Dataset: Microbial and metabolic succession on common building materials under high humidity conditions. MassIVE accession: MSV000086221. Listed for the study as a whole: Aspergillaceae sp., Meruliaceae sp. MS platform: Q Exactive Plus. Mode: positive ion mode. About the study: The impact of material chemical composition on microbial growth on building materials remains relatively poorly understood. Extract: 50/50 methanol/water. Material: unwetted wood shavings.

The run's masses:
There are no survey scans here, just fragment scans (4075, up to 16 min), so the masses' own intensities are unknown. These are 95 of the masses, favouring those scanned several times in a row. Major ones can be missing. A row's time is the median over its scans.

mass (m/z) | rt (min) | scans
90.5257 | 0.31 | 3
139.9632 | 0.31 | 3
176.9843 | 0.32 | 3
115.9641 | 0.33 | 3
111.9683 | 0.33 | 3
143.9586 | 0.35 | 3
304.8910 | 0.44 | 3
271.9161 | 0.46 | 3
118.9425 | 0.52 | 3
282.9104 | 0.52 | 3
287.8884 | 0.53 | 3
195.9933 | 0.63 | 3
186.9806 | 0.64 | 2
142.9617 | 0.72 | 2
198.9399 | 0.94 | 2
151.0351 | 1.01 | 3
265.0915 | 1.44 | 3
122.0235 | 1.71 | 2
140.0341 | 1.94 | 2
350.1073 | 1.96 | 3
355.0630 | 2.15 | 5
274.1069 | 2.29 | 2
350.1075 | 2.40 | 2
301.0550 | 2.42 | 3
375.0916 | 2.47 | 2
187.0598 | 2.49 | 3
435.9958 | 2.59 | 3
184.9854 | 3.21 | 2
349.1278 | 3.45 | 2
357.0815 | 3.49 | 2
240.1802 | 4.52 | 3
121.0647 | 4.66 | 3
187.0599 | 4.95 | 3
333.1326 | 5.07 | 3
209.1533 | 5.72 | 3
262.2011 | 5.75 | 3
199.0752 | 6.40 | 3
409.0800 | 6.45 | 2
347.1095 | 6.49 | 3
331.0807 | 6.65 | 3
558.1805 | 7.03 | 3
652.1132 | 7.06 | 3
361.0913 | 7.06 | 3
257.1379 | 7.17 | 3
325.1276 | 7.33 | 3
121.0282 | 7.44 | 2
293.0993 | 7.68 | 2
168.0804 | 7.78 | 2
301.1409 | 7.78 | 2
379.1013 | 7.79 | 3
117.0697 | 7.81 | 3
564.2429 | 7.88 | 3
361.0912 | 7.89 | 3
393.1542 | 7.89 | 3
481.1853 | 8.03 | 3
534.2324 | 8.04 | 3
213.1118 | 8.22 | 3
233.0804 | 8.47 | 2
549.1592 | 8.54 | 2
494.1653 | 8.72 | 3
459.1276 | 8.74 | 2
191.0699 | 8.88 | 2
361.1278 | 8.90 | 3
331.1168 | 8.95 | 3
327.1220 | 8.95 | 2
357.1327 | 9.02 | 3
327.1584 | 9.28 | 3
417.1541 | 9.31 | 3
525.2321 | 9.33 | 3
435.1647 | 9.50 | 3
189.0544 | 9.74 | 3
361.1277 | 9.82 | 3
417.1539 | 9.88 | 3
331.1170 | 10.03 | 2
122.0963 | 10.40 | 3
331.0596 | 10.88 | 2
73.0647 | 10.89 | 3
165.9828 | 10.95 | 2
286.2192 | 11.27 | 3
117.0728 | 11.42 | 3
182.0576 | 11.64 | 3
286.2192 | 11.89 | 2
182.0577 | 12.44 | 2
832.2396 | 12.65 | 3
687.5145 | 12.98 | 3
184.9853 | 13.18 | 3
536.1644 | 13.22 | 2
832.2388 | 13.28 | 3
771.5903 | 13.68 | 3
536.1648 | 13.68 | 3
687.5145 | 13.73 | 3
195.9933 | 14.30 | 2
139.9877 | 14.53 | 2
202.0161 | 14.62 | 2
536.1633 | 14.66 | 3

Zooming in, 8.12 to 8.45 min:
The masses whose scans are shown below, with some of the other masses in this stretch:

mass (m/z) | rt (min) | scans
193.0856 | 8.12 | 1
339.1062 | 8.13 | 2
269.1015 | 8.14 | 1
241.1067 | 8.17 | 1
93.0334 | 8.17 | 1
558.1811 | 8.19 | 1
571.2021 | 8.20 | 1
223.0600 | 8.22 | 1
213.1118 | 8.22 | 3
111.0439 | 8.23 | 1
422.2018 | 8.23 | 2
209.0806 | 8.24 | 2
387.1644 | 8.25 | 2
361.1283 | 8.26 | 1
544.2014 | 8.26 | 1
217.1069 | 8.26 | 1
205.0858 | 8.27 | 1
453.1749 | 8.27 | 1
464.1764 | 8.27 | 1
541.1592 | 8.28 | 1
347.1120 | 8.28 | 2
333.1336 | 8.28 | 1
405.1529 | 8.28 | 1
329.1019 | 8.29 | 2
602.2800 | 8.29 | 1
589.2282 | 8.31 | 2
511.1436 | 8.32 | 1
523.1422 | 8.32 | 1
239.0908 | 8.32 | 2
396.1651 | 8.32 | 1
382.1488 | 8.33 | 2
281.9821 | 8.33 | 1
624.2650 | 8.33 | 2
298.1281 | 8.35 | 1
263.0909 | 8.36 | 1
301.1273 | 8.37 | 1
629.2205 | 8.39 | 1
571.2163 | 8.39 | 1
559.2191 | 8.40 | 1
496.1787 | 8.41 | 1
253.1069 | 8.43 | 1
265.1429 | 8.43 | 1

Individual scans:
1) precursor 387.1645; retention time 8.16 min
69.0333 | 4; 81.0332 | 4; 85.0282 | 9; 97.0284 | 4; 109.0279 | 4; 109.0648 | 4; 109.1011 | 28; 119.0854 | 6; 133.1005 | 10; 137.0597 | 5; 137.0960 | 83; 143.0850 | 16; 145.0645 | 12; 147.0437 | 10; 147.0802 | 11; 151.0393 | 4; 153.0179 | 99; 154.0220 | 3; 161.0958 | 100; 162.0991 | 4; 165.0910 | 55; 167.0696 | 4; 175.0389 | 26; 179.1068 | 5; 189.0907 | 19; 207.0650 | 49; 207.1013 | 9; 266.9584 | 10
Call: The ion is C18H27O9+. (p = 1.00).
Peak formulas, by exact mass: 207.1013 C12H15O3+; 207.0650 C11H11O4+; 189.0907 C12H13O2+; 179.1068 C11H15O2+; 175.0389 C10H7O3+; 165.0910 C10H13O2+; 161.0958 C11H13O+; 153.0179 C7H5O4+; 147.0802 C10H11O+; 147.0437 C9H7O2+; 145.0645 C10H9O+; 143.0850 C11H11+; 137.0960 C9H13O+; 137.0597 C8H9O2+; 133.1005 C10H13+; 119.0854 C9H11+; 109.1011 C8H13+; 97.0284 C5H5O2+; 85.0282 C4H5O2+; 81.0332 C5H5O+; 69.0333 C4H5O+

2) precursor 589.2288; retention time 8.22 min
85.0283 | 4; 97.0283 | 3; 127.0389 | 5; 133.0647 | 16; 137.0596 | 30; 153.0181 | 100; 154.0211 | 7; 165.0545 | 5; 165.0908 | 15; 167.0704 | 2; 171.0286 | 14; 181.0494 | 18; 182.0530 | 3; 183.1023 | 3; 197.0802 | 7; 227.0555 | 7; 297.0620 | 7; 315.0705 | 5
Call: Fragments with one fitting formula: 171.0286 C7H7O5+, 165.0908 C10H13O2+, 137.0596 C8H9O2+, 127.0389 C6H7O3+.

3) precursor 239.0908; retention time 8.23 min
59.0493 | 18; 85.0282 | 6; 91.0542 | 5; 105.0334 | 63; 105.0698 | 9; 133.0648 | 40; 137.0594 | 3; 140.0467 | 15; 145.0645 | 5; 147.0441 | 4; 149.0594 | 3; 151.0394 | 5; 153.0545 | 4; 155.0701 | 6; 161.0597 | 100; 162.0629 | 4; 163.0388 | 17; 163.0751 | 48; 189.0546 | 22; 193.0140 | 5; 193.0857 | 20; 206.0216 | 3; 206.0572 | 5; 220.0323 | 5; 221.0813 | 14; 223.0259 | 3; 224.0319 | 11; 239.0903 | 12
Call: Likely formula C12H14O5 ([M+H]+, ion C12H15O5+). (p = 0.91).
Peak formulas, by exact mass: 239.0903 C12H15O5+ precursor; 221.0813 C12H13O4+ (H2O lost); 193.0857 C11H13O3+ (CH2O2 lost); 189.0546 C11H9O3+; 163.0751 C10H11O2+ (C2H4O3 lost); 163.0388 C9H7O3+ (C3H8O2 lost); 161.0597 C10H9O2+ (C2H6O3 lost); 155.0701 C8H11O3+ (C4H4O2 lost); 153.0545 C8H9O3+ (C4H6O2 lost); 151.0394 C8H7O3+ (C4H8O2 lost); 145.0645 C10H9O+ (C2H6O4 lost); 140.0467 C7H8O3+•; 133.0648 C9H9O+; 105.0698 C8H9+; 105.0334 C7H5O+; 91.0542 C7H7+; 85.0282 C4H5O2+; 59.0493 C3H7O+

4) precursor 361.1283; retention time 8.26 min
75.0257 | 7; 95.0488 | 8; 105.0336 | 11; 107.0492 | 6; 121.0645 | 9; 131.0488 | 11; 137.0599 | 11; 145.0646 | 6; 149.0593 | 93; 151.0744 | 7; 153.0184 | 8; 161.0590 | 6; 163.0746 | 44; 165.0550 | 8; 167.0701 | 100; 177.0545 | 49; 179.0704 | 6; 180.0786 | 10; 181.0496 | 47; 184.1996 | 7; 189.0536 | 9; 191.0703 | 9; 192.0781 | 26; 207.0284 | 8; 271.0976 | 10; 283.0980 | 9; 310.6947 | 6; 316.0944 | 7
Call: Likely formula C19H20O7 ([M+H]+, ion C19H21O7+). (p = 0.84).
Peak formulas, by exact mass: 207.0284 C10H7O5+; 192.0781 C11H12O3+•; 191.0703 C11H11O3+; 189.0536 C11H9O3+; 181.0496 C9H9O4+; 179.0704 C10H11O3+; 177.0545 C10H9O3+; 167.0701 C9H11O3+; 165.0550 C9H9O3+; 163.0746 C10H11O2+; 161.0590 C10H9O2+; 153.0184 C7H5O4+; 151.0744 C9H11O2+; 149.0593 C9H9O2+; 145.0646 C10H9O+; 137.0599 C8H9O2+; 131.0488 C9H7O+; 121.0645 C8H9O+; 107.0492 C7H7O+; 105.0336 C7H5O+; 95.0488 C6H7O+

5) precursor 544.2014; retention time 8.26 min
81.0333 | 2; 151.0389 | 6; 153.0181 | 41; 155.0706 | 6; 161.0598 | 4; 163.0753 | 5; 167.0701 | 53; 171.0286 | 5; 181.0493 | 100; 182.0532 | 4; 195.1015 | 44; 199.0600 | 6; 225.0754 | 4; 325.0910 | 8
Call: Likely formula C24H30O13 ([M+NH4]+, ion C24H34NO13+). (p = 0.94).
Possible structures for C24H30O13 [M+NH4]+ (probability): COc1cc(C(=O)OCC2OC(Oc3c(OC)cc(CO)cc3OC)C(O)C(O)C2O)cc(OC)c1O (in silico) (18%); COc1cc(COC2OC(COC(=O)c3cc(OC)c(O)c(OC)c3)C(O)C(O)C2O)cc(OC)c1O (in silico) (3%); none of these (79%)
Peak formulas, by exact mass: 325.0910 C15H17O8+; 199.0600 C9H11O5+; 195.1015 C11H15O3+; 181.0493 C9H9O4+; 171.0286 C7H7O5+; 167.0701 C9H11O3+; 163.0753 C10H11O2+; 161.0598 C10H9O2+; 155.0706 C8H11O3+; 153.0181 C7H5O4+; 151.0389 C8H7O3+

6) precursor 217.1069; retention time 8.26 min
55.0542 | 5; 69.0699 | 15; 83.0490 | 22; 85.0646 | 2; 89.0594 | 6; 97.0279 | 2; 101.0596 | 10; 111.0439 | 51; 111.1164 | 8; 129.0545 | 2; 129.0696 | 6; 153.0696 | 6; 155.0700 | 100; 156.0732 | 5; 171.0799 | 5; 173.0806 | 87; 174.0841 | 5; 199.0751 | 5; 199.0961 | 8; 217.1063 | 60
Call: The ion is C10H17O5+. (p = 0.99).
Peak formulas, by exact mass: 217.1063 C10H17O5+ precursor; 199.0961 C10H15O4+ (H2O lost); 173.0806 C8H13O4+ (C2H4O lost); 155.0700 C8H11O3+ (C2H6O2 lost); 111.1164 C8H15+; 111.0439 C6H7O2+; 101.0596 C5H9O2+; 89.0594 C4H9O2+; 83.0490 C5H7O+; 69.0699 C5H9+; 55.0542 C4H7+

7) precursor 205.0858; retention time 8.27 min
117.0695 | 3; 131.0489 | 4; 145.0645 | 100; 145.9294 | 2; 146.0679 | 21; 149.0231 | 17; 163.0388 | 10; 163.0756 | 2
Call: The ion is C12H13O3+. (p = 1.00).
Peak formulas, by exact mass: 163.0388 C9H7O3+ (C3H6 lost); 149.0231 C8H5O3+ (C4H8 lost); 145.0645 C10H9O+ (C2H4O2 lost); 131.0489 C9H7O+ (C3H6O2 lost)

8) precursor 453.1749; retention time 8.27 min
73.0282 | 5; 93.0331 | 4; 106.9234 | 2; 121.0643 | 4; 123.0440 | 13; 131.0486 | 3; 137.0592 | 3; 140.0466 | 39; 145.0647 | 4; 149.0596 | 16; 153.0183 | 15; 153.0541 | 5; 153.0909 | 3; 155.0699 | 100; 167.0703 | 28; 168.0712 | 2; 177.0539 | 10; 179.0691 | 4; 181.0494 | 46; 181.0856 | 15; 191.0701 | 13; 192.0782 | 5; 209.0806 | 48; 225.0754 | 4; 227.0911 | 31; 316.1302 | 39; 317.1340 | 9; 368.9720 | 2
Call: The ion is C22H29O10+. (p = 1.00).
Peak formulas, by exact mass: 316.1302 C18H20O5+•; 227.0911 C11H15O5+; 209.0806 C11H13O4+; 191.0701 C11H11O3+; 181.0856 C10H13O3+; 181.0494 C9H9O4+; 179.0691 C10H11O3+; 177.0539 C10H9O3+; 167.0703 C9H11O3+; 155.0699 C8H11O3+; 153.0541 C8H9O3+; 153.0183 C7H5O4+; 149.0596 C9H9O2+; 140.0466 C7H8O3+•; 123.0440 C7H7O2+; 73.0282 C3H5O2+

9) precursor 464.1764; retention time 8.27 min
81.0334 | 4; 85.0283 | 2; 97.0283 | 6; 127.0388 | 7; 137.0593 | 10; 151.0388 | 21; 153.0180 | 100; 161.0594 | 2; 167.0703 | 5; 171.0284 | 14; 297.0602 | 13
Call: Likely formula C19H26O12 ([M+NH4]+, ion C19H30NO12+). (p = 0.94).
Peak formulas, by exact mass: 171.0284 C7H7O5+; 167.0703 C9H11O3+; 153.0180 C7H5O4+; 151.0388 C8H7O3+; 137.0593 C8H9O2+; 127.0388 C6H7O3+; 97.0283 C5H5O2+; 81.0334 C5H5O+

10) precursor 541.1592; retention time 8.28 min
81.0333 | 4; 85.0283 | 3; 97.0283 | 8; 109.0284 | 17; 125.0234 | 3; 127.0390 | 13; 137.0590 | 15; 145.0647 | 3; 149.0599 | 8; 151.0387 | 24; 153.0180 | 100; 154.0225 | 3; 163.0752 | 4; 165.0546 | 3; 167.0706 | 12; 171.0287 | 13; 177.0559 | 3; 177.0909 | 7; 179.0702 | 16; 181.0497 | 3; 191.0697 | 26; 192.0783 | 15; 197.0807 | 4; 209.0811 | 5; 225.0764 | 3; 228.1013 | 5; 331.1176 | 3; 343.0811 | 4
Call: Fragments with one fitting formula: 171.0287 C7H7O5+, 127.0390 C6H7O3+, 109.0284 C6H5O2+, 97.0283 C5H5O2+. Candidate ion formulas, none certain: C30H25N2O8+, score 0.14.

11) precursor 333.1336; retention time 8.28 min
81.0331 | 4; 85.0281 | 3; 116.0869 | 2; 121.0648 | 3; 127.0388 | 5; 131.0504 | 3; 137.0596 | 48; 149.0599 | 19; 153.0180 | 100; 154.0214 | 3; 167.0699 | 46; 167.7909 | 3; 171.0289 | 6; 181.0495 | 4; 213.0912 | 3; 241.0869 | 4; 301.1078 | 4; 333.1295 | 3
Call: Likely formula C18H20O6 ([M+H]+, ion C18H21O6+). (p = 0.72).
Peak formulas, by exact mass: 333.1295 C18H21O6+ precursor; 181.0495 C9H9O4+; 171.0289 C7H7O5+; 167.0699 C9H11O3+; 153.0180 C7H5O4+; 149.0599 C9H9O2+; 137.0596 C8H9O2+; 127.0388 C6H7O3+

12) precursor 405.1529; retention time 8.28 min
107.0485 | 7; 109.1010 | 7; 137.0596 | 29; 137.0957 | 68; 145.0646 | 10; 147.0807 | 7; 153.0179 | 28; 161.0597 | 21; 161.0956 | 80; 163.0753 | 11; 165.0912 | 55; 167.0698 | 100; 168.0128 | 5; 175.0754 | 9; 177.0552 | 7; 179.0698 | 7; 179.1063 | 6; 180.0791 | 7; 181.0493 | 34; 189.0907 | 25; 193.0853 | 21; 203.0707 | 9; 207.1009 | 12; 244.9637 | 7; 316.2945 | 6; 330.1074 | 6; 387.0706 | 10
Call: Fragments with one fitting formula: 165.0912 C10H13O2+, 137.0957 C9H13O+, 137.0596 C8H9O2+, 109.1010 C8H13+, 107.0485 C7H7O+. Candidate ion formulas, none certain: C21H25O8+, score 0.30.

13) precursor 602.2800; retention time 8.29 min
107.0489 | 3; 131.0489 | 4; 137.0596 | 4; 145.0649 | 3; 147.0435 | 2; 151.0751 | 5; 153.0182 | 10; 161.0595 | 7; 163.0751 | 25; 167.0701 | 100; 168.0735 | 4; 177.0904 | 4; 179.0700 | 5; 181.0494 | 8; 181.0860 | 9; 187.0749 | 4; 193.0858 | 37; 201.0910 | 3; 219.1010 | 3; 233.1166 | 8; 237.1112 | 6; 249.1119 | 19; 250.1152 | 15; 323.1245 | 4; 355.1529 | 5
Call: Tentatively COc1cc(CC(CO)C(COC2OC(CO)C(O)C(O)C2O)Cc2cc(OC)c(O)c(OC)c2)cc(OC)c1O or a related isomer (C28H40O13, [M+NH4]+). (p = 0.50).
Possible structures for C28H40O13 [M+NH4]+ (probability): COc1cc(CC(CO)C(COC2OC(CO)C(O)C(O)C2O)Cc2cc(OC)c(O)c(OC)c2)cc(OC)c1O (23%); COCC(Cc1cc(OC)c(O)c(OC)c1)C(COC1OC(CO)C(O)C(O)C1O)Cc1cc(O)c(O)c(OC)c1 (4%); COc1cc(CC(CO)C(CO)Cc2cc(OC)c(OC3OC(CO)C(O)C(O)C3O)c(OC)c2)cc(OC)c1O (3%); none of these (70%)
Peak formulas, by exact mass: 249.1119 C14H17O4+; 237.1112 C13H17O4+; 233.1166 C14H17O3+; 193.0858 C11H13O3+; 187.0749 C12H11O2+; 181.0860 C10H13O3+; 181.0494 C9H9O4+; 179.0700 C10H11O3+; 177.0904 C11H13O2+; 167.0701 C9H11O3+; 163.0751 C10H11O2+; 161.0595 C10H9O2+; 153.0182 C7H5O4+; 151.0751 C9H11O2+; 137.0596 C8H9O2+; 131.0489 C9H7O+

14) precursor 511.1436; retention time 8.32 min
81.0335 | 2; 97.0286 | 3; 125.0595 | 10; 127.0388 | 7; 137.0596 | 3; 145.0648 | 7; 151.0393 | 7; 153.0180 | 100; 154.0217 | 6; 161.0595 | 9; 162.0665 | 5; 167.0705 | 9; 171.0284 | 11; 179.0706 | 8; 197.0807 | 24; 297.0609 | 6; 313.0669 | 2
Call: Likely formula C23H26O13 ([M+H]+, ion C23H27O13+). (p = 0.97).
Peak formulas, by exact mass: 297.0609 C13H13O8+; 197.0807 C10H13O4+; 179.0706 C10H11O3+; 171.0284 C7H7O5+; 167.0705 C9H11O3+; 161.0595 C10H9O2+; 153.0180 C7H5O4+; 151.0393 C8H7O3+; 145.0648 C10H9O+; 127.0388 C6H7O3+; 125.0595 C7H9O2+

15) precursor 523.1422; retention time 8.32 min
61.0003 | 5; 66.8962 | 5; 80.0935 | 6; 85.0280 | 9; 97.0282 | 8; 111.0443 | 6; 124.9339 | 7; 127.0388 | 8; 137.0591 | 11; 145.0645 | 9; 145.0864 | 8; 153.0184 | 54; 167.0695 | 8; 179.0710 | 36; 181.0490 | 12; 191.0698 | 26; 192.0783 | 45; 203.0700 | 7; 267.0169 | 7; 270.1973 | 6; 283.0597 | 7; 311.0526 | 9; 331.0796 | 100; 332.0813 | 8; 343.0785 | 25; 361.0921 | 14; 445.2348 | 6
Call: Neutral losses: C6H12O6 to 343.0785. Fragments with one fitting formula: 127.0388 C6H7O3+, 111.0443 C6H7O2+, 97.0282 C5H5O2+, 85.0280 C4H5O2+.

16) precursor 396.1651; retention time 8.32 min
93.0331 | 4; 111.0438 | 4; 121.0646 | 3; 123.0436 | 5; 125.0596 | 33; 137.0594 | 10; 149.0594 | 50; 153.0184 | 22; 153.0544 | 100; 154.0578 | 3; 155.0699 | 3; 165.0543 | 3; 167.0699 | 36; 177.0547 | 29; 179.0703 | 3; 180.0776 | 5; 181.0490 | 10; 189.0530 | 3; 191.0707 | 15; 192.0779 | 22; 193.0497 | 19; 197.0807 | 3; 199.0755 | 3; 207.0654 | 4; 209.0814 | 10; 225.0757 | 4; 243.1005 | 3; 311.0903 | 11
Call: Likely formula C19H22O8 ([M+NH4]+, ion C19H26NO8+). (p = 0.98).
Possible structures for C19H22O8 [M+NH4]+ (probability): COc1cc(C(=O)C(CO)Oc2c(OC)cccc2OC)cc(OC)c1O (10%); COc1cc(C=O)ccc1OC(CO)C(O)c1cc(OC)c(O)c(OC)c1 (in silico) (9%); none of these (81%)
Peak formulas, by exact mass: 311.0903 C18H15O5+; 225.0757 C11H13O5+; 209.0814 C11H13O4+; 193.0497 C10H9O4+; 192.0779 C11H12O3+•; 191.0707 C11H11O3+; 181.0490 C9H9O4+; 177.0547 C10H9O3+; 167.0699 C9H11O3+; 153.0544 C8H9O3+; 153.0184 C7H5O4+; 149.0594 C9H9O2+; 137.0594 C8H9O2+; 125.0596 C7H9O2+; 123.0436 C7H7O2+

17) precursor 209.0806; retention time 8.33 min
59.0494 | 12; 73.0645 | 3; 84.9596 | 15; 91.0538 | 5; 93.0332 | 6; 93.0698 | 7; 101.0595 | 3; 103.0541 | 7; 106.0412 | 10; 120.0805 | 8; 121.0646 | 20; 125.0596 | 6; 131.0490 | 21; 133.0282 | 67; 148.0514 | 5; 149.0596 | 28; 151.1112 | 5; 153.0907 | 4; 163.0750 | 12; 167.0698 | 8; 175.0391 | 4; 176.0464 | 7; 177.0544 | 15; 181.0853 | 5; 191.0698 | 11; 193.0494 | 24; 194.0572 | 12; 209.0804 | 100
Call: Level 4: C11H13O4+.
Peak formulas, by exact mass: 209.0804 C11H13O4+ precursor; 194.0572 C10H10O4+•; 193.0494 C10H9O4+ (CH4 lost); 191.0698 C11H11O3+ (H2O lost); 181.0853 C10H13O3+ (CO lost); 177.0544 C10H9O3+ (CH4O lost); 176.0464 C10H8O3+•; 175.0391 C10H7O3+; 167.0698 C9H11O3+ (C2H2O lost); 163.0750 C10H11O2+ (CH2O2 lost); 153.0907 C9H13O2+ (C2O2 lost); 149.0596 C9H9O2+ (C2H4O2 lost); 133.0282 C8H5O2+ (C3H8O2 lost); 131.0490 C9H7O+ (C2H6O3 lost); 125.0596 C7H9O2+ (C4H4O2 lost); 121.0646 C8H9O+ (C3H4O3 lost); 106.0412 C7H6O+•; 103.0541 C8H7+; 101.0595 C5H9O2+; 93.0698 C7H9+; 93.0332 C6H5O+; 91.0538 C7H7+; 73.0645 C4H9O+; 59.0494 C3H7O+

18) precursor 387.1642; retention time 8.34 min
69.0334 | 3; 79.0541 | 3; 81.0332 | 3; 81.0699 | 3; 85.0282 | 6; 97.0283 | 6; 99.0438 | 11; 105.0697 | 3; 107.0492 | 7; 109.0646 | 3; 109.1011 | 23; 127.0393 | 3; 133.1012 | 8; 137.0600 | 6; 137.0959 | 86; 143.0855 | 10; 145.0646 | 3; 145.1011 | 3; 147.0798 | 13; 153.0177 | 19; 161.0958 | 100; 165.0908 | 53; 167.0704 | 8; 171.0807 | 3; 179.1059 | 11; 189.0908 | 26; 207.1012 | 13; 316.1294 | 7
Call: The ion is C18H27O9+. (p = 1.00).
Peak formulas, by exact mass: 207.1012 C12H15O3+; 189.0908 C12H13O2+; 179.1059 C11H15O2+; 167.0704 C9H11O3+; 165.0908 C10H13O2+; 161.0958 C11H13O+; 153.0177 C7H5O4+; 147.0798 C10H11O+; 143.0855 C11H11+; 137.0959 C9H13O+; 137.0600 C8H9O2+; 133.1012 C10H13+; 109.1011 C8H13+; 107.0492 C7H7O+; 99.0438 C5H7O2+; 97.0283 C5H5O2+; 85.0282 C4H5O2+

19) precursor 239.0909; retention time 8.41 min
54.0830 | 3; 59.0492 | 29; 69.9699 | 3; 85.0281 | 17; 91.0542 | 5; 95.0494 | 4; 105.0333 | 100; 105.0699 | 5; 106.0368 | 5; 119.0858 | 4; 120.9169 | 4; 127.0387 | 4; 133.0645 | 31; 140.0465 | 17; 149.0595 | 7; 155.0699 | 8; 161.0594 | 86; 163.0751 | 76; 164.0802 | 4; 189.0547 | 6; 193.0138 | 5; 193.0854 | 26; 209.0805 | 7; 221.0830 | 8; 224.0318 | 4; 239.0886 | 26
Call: Likely formula C12H14O5 ([M+H]+, ion C12H15O5+). (p = 0.93).
Peak formulas, by exact mass: 239.0886 C12H15O5+ precursor; 209.0805 C11H13O4+ (CH2O lost); 193.0854 C11H13O3+ (CH2O2 lost); 189.0547 C11H9O3+; 163.0751 C10H11O2+ (C2H4O3 lost); 161.0594 C10H9O2+ (C2H6O3 lost); 155.0699 C8H11O3+ (C4H4O2 lost); 149.0595 C9H9O2+ (C3H6O3 lost); 140.0465 C7H8O3+•; 133.0645 C9H9O+; 105.0699 C8H9+; 105.0333 C7H5O+; 91.0542 C7H7+; 85.0281 C4H5O2+; 59.0492 C3H7O+

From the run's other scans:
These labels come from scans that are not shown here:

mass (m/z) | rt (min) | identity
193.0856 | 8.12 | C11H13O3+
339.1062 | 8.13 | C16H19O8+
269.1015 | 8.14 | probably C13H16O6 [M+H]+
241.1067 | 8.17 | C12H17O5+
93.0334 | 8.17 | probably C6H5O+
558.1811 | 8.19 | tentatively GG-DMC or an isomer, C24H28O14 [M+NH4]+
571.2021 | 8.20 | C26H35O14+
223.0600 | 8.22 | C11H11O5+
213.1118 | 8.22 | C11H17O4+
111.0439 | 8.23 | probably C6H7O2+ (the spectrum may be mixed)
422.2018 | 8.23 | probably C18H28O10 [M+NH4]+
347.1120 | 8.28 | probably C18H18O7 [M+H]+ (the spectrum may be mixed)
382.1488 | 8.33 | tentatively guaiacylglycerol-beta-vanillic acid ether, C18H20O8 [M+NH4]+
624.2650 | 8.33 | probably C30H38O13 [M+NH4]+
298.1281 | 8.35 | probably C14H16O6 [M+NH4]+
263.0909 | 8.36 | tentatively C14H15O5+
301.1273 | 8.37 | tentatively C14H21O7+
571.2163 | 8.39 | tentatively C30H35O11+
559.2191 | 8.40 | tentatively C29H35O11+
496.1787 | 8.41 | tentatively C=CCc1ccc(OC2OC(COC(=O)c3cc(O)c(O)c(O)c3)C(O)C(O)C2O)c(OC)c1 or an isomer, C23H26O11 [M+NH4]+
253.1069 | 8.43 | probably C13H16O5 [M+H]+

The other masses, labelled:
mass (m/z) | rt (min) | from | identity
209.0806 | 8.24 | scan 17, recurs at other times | C11H13O4+ (perhaps background, or a peak's tail)
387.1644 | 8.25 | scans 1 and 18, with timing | probably [M+H-H2O]+ of the molecule that gives 422.2018 (C18H28O10)
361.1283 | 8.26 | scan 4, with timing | probably [M+H-H2O]+ of the molecule that gives 396.1651 (C19H22O8)
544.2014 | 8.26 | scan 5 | probably C24H30O13 [M+NH4]+
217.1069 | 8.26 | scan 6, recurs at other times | C10H17O5+ (perhaps background, or a peak's tail)
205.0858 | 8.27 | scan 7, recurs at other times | C12H13O3+ (perhaps background, or a peak's tail)
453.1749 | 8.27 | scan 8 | C22H29O10+
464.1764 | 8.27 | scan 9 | probably C19H26O12 [M+NH4]+
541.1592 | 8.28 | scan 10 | unlabelled
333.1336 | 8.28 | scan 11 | probably C18H20O6 [M+H]+
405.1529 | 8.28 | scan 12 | unlabelled
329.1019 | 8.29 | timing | probably [M+H-2H2O]+ of the molecule that gives 382.1488 (tentatively guaiacylglycerol-beta-vanillic acid ether)
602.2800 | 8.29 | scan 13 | tentatively COc1cc(CC(CO)C(COC2OC(CO)C(O)C(O)C2O)Cc2cc(OC)c(O)c(OC)c2)cc(OC)c1O or an isomer, C28H40O13 [M+NH4]+
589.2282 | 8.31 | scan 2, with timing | probably [M+H-H2O]+ of the molecule that gives 624.2650 (C30H38O13)
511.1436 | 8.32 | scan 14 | probably C23H26O13 [M+H]+
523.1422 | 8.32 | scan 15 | unlabelled
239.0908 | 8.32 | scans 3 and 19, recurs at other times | probably C12H14O5 [M+H]+ (perhaps background, or a peak's tail)
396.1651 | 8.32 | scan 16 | probably C19H22O8 [M+NH4]+
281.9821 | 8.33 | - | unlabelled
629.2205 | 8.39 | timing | probably [M+Na]+ of the molecule that gives 624.2650 (C30H38O13)
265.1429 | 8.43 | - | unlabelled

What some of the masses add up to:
- At 8.23 min, 2 masses probably come from one molecule, C18H28O10: 422.2018 [M+NH4]+ and 387.1644 [M+H-H2O]+.
- At 8.32 min, 2 masses probably come from one molecule, C19H22O8: 396.1651 [M+NH4]+ and 361.1283 [M+H-H2O]+.
- At 8.33 min, 2 masses probably come from one molecule, tentatively guaiacylglycerol-beta-vanillic acid ether (C18H20O8): 382.1488 [M+NH4]+ and 329.1019 [M+H-2H2O]+.
- At 8.33 min, 3 masses probably come from one molecule, C30H38O13: 624.2650 [M+NH4]+, 629.2205 [M+Na]+ and 589.2282 [M+H-H2O]+.